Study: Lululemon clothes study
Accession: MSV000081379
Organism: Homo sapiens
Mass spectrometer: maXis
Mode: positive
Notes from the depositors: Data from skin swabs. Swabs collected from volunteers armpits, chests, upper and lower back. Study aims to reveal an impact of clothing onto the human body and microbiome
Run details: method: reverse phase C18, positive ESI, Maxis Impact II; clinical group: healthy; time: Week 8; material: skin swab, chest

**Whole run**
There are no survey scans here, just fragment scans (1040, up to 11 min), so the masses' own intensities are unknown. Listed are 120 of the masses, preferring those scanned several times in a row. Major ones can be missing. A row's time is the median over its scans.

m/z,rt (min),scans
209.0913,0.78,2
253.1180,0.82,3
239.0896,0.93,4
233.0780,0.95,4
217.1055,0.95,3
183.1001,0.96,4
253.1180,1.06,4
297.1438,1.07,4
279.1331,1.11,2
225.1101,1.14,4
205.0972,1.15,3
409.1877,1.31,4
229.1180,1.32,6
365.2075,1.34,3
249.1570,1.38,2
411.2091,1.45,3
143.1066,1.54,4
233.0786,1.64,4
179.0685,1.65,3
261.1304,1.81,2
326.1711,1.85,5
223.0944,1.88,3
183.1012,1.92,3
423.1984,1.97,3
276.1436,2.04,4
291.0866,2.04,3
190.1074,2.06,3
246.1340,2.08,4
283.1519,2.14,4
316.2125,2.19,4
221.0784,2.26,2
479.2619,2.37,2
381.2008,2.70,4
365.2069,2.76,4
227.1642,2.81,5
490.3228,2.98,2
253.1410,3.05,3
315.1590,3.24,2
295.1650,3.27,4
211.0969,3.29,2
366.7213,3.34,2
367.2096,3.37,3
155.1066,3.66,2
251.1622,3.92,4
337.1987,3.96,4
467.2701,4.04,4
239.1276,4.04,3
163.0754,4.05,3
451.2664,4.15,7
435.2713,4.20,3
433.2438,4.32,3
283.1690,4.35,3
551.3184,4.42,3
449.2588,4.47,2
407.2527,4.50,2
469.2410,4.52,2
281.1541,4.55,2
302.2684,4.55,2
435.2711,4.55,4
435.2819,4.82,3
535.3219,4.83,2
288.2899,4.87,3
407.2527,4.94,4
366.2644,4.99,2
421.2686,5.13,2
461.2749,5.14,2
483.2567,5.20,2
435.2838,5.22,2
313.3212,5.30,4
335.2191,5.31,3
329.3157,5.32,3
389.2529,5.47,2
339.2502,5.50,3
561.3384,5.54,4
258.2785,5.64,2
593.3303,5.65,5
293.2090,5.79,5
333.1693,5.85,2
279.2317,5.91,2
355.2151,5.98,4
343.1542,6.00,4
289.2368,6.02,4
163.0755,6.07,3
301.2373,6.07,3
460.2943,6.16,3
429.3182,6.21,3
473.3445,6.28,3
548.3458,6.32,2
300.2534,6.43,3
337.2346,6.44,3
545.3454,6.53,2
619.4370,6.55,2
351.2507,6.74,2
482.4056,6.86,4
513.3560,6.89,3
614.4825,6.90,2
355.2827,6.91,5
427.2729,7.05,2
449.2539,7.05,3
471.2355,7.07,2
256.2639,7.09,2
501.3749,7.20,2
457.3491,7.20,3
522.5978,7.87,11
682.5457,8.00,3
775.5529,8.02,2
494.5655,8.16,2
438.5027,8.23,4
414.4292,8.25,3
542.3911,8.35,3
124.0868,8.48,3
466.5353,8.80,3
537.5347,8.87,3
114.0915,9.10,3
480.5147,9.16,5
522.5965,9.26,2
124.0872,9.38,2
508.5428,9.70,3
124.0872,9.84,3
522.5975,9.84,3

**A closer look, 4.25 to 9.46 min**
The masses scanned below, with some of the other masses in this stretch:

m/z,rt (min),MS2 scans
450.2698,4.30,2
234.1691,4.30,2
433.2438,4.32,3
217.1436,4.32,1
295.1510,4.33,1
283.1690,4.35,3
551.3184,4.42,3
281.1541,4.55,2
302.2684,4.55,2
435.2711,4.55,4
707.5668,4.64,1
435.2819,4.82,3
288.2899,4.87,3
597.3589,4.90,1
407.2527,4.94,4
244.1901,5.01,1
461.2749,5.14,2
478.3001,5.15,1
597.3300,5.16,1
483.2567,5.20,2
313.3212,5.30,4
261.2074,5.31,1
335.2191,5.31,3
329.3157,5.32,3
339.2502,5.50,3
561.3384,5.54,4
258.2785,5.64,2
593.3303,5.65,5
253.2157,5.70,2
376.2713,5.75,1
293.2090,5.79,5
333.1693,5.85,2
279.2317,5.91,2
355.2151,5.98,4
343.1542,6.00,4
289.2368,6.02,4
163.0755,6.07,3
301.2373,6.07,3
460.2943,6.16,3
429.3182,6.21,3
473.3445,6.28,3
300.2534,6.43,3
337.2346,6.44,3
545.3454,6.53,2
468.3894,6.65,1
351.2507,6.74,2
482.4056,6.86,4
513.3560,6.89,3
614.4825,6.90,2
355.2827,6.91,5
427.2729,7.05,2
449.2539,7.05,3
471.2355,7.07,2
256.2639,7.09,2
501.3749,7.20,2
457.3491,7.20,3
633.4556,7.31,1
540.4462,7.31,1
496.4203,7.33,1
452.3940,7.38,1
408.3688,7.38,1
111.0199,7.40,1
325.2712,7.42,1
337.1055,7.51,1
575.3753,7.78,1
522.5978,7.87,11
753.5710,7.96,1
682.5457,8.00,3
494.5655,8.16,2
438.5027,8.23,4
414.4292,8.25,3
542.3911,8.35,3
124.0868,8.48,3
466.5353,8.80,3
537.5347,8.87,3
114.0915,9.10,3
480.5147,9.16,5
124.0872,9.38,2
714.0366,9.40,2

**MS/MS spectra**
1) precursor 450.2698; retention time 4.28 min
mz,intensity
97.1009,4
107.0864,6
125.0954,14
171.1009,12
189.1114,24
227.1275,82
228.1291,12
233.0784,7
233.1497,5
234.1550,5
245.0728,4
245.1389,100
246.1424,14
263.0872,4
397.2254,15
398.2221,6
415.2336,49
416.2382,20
Ion formula probably C21H40NO9+.
Peak assignments: 415.2336 C21H35O8+ (loss of H2O + NH3); 398.2221 C20H32NO7+; 397.2254 C21H33O7+ (loss of 2 H2O + NH3); 245.1389 C12H21O5+; 233.0784 C13H13O4+; 227.1275 C12H19O4+; 189.1114 C9H17O4+; 171.1009 C9H15O3+; 125.0954 C8H13O+; 107.0864 C8H11+; 97.1009 C7H13+

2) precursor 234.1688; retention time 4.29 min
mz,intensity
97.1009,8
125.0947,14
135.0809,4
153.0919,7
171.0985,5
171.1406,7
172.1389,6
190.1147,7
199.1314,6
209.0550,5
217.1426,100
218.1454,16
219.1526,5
[M+NH4]+ of C11H20O4; best candidate, uncertain: azelaic acid monoethyl ester, CCOC(=O)CCCCCCCC(=O)O. A better scan would help confirm this.
Candidates for C11H20O4 [M+NH4]+, with the chance of each: azelaic acid monoethyl ester, CCOC(=O)CCCCCCCC(=O)O: 0.62; none of these: 0.38
Peak assignments: 217.1426 C11H21O4+ (loss of NH3); 199.1314 C11H19O3+ (loss of H2O + NH3); 153.0919 C9H13O2+; 135.0809 C9H11O+; 125.0947 C8H13O+; 97.1009 C7H13+ (loss of C4H11NO4)

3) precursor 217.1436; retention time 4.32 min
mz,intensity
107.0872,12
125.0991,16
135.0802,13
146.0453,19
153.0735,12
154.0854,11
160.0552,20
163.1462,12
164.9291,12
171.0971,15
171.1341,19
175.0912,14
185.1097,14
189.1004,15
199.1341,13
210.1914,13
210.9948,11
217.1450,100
Comes out with scan 2, and together they fit one molecule, C11H20O4, as [M+NH4]+ there and [M+H]+ here. So this ion is probably C11H21O4+.

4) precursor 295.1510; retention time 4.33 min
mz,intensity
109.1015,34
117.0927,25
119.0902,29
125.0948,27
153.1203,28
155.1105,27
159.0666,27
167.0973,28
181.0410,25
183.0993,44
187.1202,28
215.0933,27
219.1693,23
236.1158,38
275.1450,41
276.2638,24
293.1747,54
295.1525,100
Neutral losses: HF to 275.1450. Low-mass fragments fit 117.0927 C6H13O2+.

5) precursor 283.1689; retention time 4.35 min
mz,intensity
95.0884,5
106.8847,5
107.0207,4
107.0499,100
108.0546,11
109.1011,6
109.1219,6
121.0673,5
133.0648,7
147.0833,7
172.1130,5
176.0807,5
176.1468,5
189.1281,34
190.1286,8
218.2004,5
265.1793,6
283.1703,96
The ion is C19H23O2+. A better scan would help confirm this.
Peak assignments: 283.1703 precursor; 189.1281 C13H17O+ (loss of C6H6O); 133.0648 C9H9O+ (loss of C10H14O); 109.1011 C8H13+ (loss of C11H10O2); 107.0499 C7H7O+ (loss of C12H16O)

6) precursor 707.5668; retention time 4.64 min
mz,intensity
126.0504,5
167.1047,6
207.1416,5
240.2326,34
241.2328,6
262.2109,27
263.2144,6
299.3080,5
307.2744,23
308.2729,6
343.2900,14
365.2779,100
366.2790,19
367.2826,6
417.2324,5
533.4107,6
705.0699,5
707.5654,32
The ion is C38H76N4NaO6+.
Peak assignments: 707.5654 precursor; 308.2729 C18H34N3O+; 299.3080 C18H39N2O+; 262.2109 C12H28N3O3+; 240.2326 C15H30NO+

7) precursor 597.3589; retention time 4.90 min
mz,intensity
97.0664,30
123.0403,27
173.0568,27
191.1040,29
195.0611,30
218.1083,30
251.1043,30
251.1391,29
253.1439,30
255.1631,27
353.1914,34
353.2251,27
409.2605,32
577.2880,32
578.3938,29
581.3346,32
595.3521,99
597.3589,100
Low-mass fragments fit 97.0664 C6H9O+.

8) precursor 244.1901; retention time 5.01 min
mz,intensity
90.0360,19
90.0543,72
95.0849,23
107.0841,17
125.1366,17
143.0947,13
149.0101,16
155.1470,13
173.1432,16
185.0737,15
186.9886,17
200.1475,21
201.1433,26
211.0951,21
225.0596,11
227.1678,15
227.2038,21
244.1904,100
[M+H]+ of C13H25NO3; best candidate, uncertain: Ala-C10:0, CCCCCCCCCC(=O)NC(C)C(=O)O.

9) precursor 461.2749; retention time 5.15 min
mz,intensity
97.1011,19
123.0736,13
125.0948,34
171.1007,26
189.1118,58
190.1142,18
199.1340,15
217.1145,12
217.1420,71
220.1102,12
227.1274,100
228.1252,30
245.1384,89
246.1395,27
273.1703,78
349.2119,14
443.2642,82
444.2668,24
C23H41O9+; most likely C23H40O9 as [M+H]+. No structure assigned.
Peak assignments: 443.2642 C23H39O8+ (loss of H2O); 273.1703 C14H25O5+ (loss of C9H16O4); 245.1384 C12H21O5+; 227.1274 C12H19O4+; 217.1420 C11H21O4+; 199.1340 C11H19O3+; 189.1118 C9H17O4+; 171.1007 C9H15O3+; 125.0948 C8H13O+; 97.1011 C7H13+

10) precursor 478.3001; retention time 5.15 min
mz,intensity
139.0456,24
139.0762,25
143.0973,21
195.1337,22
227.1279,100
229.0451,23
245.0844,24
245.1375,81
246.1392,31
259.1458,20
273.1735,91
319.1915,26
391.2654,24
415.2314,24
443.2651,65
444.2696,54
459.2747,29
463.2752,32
Elutes with scan 9, and together they fit one molecule, C23H40O9, as [M+H]+ there and [M+NH4]+ here. That would make the ion C23H44NO9+.
Peak assignments: 443.2651 C23H39O8+ (loss of H2O + NH3); 415.2314 C21H35O8+; 391.2654 C20H39O7+ (loss of C3H5NO2); 259.1458 C20H19+; 245.1375 C12H21O5+; 227.1279 C12H19O4+; 139.0762 C8H11O2+

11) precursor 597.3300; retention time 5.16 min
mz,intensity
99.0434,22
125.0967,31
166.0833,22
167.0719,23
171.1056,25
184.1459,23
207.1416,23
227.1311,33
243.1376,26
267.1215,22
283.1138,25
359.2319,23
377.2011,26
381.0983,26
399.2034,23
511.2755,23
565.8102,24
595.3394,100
Ion formula probably C29H50NaO11+. Another ion of the same compound would help confirm this.
Peak assignments: 167.0719 C9H11O3+; 125.0967 C8H13O+

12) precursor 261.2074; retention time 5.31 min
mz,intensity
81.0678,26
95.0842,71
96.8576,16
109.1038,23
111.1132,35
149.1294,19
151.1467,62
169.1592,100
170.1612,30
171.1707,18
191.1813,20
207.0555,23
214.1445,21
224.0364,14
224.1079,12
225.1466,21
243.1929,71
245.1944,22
Ion formula probably C14H29O4+. A better scan would help confirm this.

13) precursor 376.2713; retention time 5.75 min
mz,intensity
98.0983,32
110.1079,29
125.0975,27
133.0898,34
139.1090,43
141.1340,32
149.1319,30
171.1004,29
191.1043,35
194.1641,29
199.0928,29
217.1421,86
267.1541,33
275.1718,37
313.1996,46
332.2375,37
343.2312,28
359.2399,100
Low-mass fragments fit 98.0983 C6H12N+.

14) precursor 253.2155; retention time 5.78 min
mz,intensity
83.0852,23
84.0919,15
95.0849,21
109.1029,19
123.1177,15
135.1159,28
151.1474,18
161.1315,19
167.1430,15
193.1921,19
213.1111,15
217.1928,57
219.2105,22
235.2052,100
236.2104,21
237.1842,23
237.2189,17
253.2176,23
Ion formula probably C16H29O2+.
Peak assignments: 253.2176 precursor; 237.1842 C15H25O2+ (loss of CH4); 235.2052 C16H27O+ (loss of H2O); 217.1928 C16H25+ (loss of 2 H2O); 167.1430 C11H19O+ (loss of C5H10O); 151.1474 C11H19+ (loss of C5H10O2); 135.1159 C10H15+ (loss of C6H14O2); 123.1177 C9H15+ (loss of C7H14O2); 109.1029 C8H13+ (loss of C8H16O2); 95.0849 C7H11+ (loss of C9H18O2); 83.0852 C6H11+ (loss of C10H18O2)

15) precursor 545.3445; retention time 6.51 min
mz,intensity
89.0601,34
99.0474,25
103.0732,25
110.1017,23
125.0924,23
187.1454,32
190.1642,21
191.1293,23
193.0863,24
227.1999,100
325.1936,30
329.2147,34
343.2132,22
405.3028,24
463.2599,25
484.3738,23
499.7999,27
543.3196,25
Low-mass fragments fit 89.0601 C4H9O2+.

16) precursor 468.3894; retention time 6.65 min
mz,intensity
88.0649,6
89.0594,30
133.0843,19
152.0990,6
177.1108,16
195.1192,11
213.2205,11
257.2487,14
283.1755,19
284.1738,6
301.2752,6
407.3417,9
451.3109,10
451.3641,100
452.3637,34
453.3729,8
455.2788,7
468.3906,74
The ion is C24H54NO7+.
Peak assignments: 468.3906 precursor; 452.3637 C23H50NO7+ (loss of CH4); 451.3641 C24H51O7+ (loss of NH3); 407.3417 C22H47O6+ (loss of C2H7NO); 284.1738 C11H26NO7+ (loss of C13H28); 283.1755 C12H27O7+ (loss of C12H27N); 257.2487 C16H33O2+; 213.2205 C14H29O+

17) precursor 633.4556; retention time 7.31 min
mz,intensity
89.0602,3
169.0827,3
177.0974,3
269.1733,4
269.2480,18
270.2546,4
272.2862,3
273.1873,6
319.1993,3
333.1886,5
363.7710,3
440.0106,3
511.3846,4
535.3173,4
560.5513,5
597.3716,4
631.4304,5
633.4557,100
Ion formula probably C32H66NaO10+. Another ion of the same compound would help confirm this.
Peak assignments: 633.4557 precursor; 511.3846 C26H55O9+ (loss of C6H11NaO); 273.1873 C18H25O2+; 269.2480 C17H33O2+; 169.0827 C7H14NaO3+; 89.0602 C4H9O2+

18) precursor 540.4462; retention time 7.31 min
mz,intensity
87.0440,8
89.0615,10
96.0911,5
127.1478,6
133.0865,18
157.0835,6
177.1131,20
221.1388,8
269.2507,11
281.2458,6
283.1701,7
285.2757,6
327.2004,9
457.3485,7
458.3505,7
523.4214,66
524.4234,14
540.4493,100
Ion formula probably C28H62NO8+.
Candidates for C28H58O8 [M+NH4]+, with the chance of each: CCCCCCCCCCCCCCOCCOCCOCCOCCOCCOCCOCCO: 0.45; none of these: 0.55
Peak assignments: 540.4493 precursor; 523.4214 C28H59O8+ (loss of NH3); 327.2004 C14H31O8+; 285.2757 C18H37O2+; 281.2458 C18H33O2+; 269.2507 C17H33O2+; 127.1478 C9H19+; 87.0440 C4H7O2+

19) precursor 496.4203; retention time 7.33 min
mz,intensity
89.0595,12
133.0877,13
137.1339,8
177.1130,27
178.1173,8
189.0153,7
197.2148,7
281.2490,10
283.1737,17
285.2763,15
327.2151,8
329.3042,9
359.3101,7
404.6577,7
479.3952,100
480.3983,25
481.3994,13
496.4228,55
C26H58NO7+; most likely C26H54O7 as [M+NH4]+. No structure assigned. A better scan would help confirm this.
Candidates for C26H54O7 [M+NH4]+, with the chance of each: 3,6,9,12,15,18-Hexaoxadotriacontan-1-ol, CCCCCCCCCCCCCCOCCOCCOCCOCCOCCOCCO: 0.30; none of these: 0.70
Peak assignments: 496.4228 precursor; 479.3952 C26H55O7+ (loss of NH3); 283.1737 C12H27O7+; 137.1339 C10H17+

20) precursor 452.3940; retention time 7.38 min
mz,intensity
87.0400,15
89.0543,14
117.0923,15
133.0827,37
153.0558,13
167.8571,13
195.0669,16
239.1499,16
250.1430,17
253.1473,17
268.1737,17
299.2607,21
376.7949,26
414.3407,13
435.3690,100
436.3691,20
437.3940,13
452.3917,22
The ion is C24H54NO6+. A better scan would help confirm this. Some main peaks are unassigned, so the spectrum may be mixed.

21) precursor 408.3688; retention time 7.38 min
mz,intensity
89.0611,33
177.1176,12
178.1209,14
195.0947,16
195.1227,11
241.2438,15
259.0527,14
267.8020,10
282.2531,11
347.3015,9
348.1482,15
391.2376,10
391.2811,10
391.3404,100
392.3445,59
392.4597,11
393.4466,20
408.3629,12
Ion formula probably C22H50NO5+. Another ion of the same compound would help confirm this.

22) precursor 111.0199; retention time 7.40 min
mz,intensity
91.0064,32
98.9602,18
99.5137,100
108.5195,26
Ion formula probably C2H8O3P+. Some main peaks are unassigned, so the spectrum may be mixed.

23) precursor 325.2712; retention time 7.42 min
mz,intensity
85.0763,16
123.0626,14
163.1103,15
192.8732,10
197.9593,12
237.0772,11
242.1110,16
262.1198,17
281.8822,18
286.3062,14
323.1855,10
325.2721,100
The ion is C18H38NaO3+. Another ion of the same compound would help confirm this. Some main peaks are unassigned, so the spectrum may be mixed.

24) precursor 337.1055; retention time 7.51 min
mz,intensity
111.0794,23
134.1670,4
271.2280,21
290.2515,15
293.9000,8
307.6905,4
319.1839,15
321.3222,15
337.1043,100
Ion formula probably C18H18NaO5+. Another ion of the same compound would help confirm this.

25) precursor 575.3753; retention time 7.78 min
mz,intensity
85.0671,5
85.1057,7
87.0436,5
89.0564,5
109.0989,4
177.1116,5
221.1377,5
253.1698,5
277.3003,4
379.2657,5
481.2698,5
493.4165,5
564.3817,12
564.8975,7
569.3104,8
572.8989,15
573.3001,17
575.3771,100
Low-mass fragments fit 87.0436 C4H7O2+.

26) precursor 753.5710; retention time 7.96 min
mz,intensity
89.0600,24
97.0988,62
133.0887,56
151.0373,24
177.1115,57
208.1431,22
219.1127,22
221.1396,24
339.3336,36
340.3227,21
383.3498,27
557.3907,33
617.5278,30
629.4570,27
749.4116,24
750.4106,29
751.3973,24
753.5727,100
Low-mass fragments fit 89.0600 C4H9O2+.

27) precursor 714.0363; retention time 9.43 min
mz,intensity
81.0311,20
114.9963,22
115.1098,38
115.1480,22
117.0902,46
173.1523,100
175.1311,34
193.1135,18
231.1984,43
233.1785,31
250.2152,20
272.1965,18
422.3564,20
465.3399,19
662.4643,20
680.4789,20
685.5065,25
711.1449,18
Low-mass fragments fit 115.1480 C8H19+.

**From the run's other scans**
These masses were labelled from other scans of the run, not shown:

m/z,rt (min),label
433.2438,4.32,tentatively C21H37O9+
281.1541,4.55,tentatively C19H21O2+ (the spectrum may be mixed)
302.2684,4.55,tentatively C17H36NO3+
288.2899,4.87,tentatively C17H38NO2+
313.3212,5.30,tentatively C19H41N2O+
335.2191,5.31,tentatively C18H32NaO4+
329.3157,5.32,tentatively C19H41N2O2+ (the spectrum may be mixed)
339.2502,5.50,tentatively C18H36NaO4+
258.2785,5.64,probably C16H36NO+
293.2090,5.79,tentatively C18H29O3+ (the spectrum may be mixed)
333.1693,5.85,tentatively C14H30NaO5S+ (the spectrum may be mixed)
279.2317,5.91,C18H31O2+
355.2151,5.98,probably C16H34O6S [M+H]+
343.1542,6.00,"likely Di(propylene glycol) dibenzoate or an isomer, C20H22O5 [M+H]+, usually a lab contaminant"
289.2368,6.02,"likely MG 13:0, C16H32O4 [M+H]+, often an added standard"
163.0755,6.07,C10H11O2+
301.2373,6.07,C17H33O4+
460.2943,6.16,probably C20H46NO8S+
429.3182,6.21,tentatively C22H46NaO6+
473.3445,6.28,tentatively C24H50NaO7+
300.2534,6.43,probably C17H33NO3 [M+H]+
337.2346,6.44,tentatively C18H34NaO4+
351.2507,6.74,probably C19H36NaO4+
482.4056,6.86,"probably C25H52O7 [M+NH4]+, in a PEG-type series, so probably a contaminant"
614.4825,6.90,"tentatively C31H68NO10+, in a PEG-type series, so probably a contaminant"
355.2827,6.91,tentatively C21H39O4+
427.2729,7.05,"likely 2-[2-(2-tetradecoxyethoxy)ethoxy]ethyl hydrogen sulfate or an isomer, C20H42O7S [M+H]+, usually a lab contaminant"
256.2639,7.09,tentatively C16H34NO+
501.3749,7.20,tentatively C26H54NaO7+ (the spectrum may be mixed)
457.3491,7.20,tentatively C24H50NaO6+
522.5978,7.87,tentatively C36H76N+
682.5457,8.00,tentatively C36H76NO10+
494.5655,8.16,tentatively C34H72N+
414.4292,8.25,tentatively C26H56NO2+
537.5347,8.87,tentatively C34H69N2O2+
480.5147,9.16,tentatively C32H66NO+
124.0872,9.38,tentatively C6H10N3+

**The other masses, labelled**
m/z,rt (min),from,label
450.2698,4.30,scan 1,tentatively C21H40NO9+
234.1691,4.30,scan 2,"tentatively azelaic acid monoethyl ester, C11H20O4 [M+NH4]+"
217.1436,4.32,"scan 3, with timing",probably [M+H]+ of the molecule that gives 234.1691 (tentatively azelaic acid monoethyl ester)
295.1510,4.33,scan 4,unknown
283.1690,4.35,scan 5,probably C19H23O2+
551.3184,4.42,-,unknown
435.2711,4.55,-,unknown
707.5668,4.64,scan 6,C38H76N4NaO6+
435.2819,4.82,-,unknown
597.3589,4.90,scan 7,unknown
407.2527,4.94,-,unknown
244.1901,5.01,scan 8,"tentatively Ala-C10:0, C13H25NO3 [M+H]+"
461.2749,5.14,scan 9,probably C23H40O9 [M+H]+
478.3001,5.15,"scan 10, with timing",probably [M+NH4]+ of the molecule that gives 461.2749 (C23H40O9)
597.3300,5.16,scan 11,tentatively C29H50NaO11+
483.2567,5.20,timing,probably [M+Na]+ of the molecule that gives 461.2749 (C23H40O9)
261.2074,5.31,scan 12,tentatively C14H29O4+
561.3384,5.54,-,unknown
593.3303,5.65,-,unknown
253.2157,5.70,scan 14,tentatively C16H29O2+
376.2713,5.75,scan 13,unknown
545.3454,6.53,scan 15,unknown
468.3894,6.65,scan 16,C24H54NO7+
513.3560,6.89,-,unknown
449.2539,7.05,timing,"probably [M+Na]+ of the molecule that gives 427.2729 (C20H42O7S), usually a lab contaminant"
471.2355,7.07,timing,"probably [M+2Na-H]+ of the molecule that gives 427.2729 (C20H42O7S), usually a lab contaminant"
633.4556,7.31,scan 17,tentatively C32H66NaO10+
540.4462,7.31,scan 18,tentatively C28H62NO8+
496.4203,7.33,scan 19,probably C26H54O7 [M+NH4]+
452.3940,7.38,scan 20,probably C24H54NO6+ (the spectrum may be mixed)
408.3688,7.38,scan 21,tentatively C22H50NO5+
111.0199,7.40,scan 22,tentatively C2H8O3P+ (the spectrum may be mixed)
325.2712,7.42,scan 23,probably C18H38NaO3+ (the spectrum may be mixed)
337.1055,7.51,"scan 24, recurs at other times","tentatively C18H18NaO5+ (perhaps background, or a peak's tail)"
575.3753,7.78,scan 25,unknown
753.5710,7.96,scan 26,unknown
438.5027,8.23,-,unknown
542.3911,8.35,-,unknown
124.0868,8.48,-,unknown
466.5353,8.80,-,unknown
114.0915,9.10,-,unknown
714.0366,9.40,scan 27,unknown

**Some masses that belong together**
- At 4.30 min, 2 masses probably come from one molecule, tentatively azelaic acid monoethyl ester (C11H20O4): 234.1691 [M+NH4]+ and 217.1436 [M+H]+.
- At 5.14 min, 3 masses probably come from one molecule, C23H40O9: 461.2749 [M+H]+, 483.2567 [M+Na]+ and 478.3001 [M+NH4]+.
- At 7.05 min, 3 masses probably come from one molecule, likely 2-[2-(2-tetradecoxyethoxy)ethoxy]ethyl hydrogen sulfate or an isomer (C20H42O7S), usually a lab contaminant: 427.2729 [M+H]+, 449.2539 [M+Na]+ and 471.2355 [M+2Na-H]+.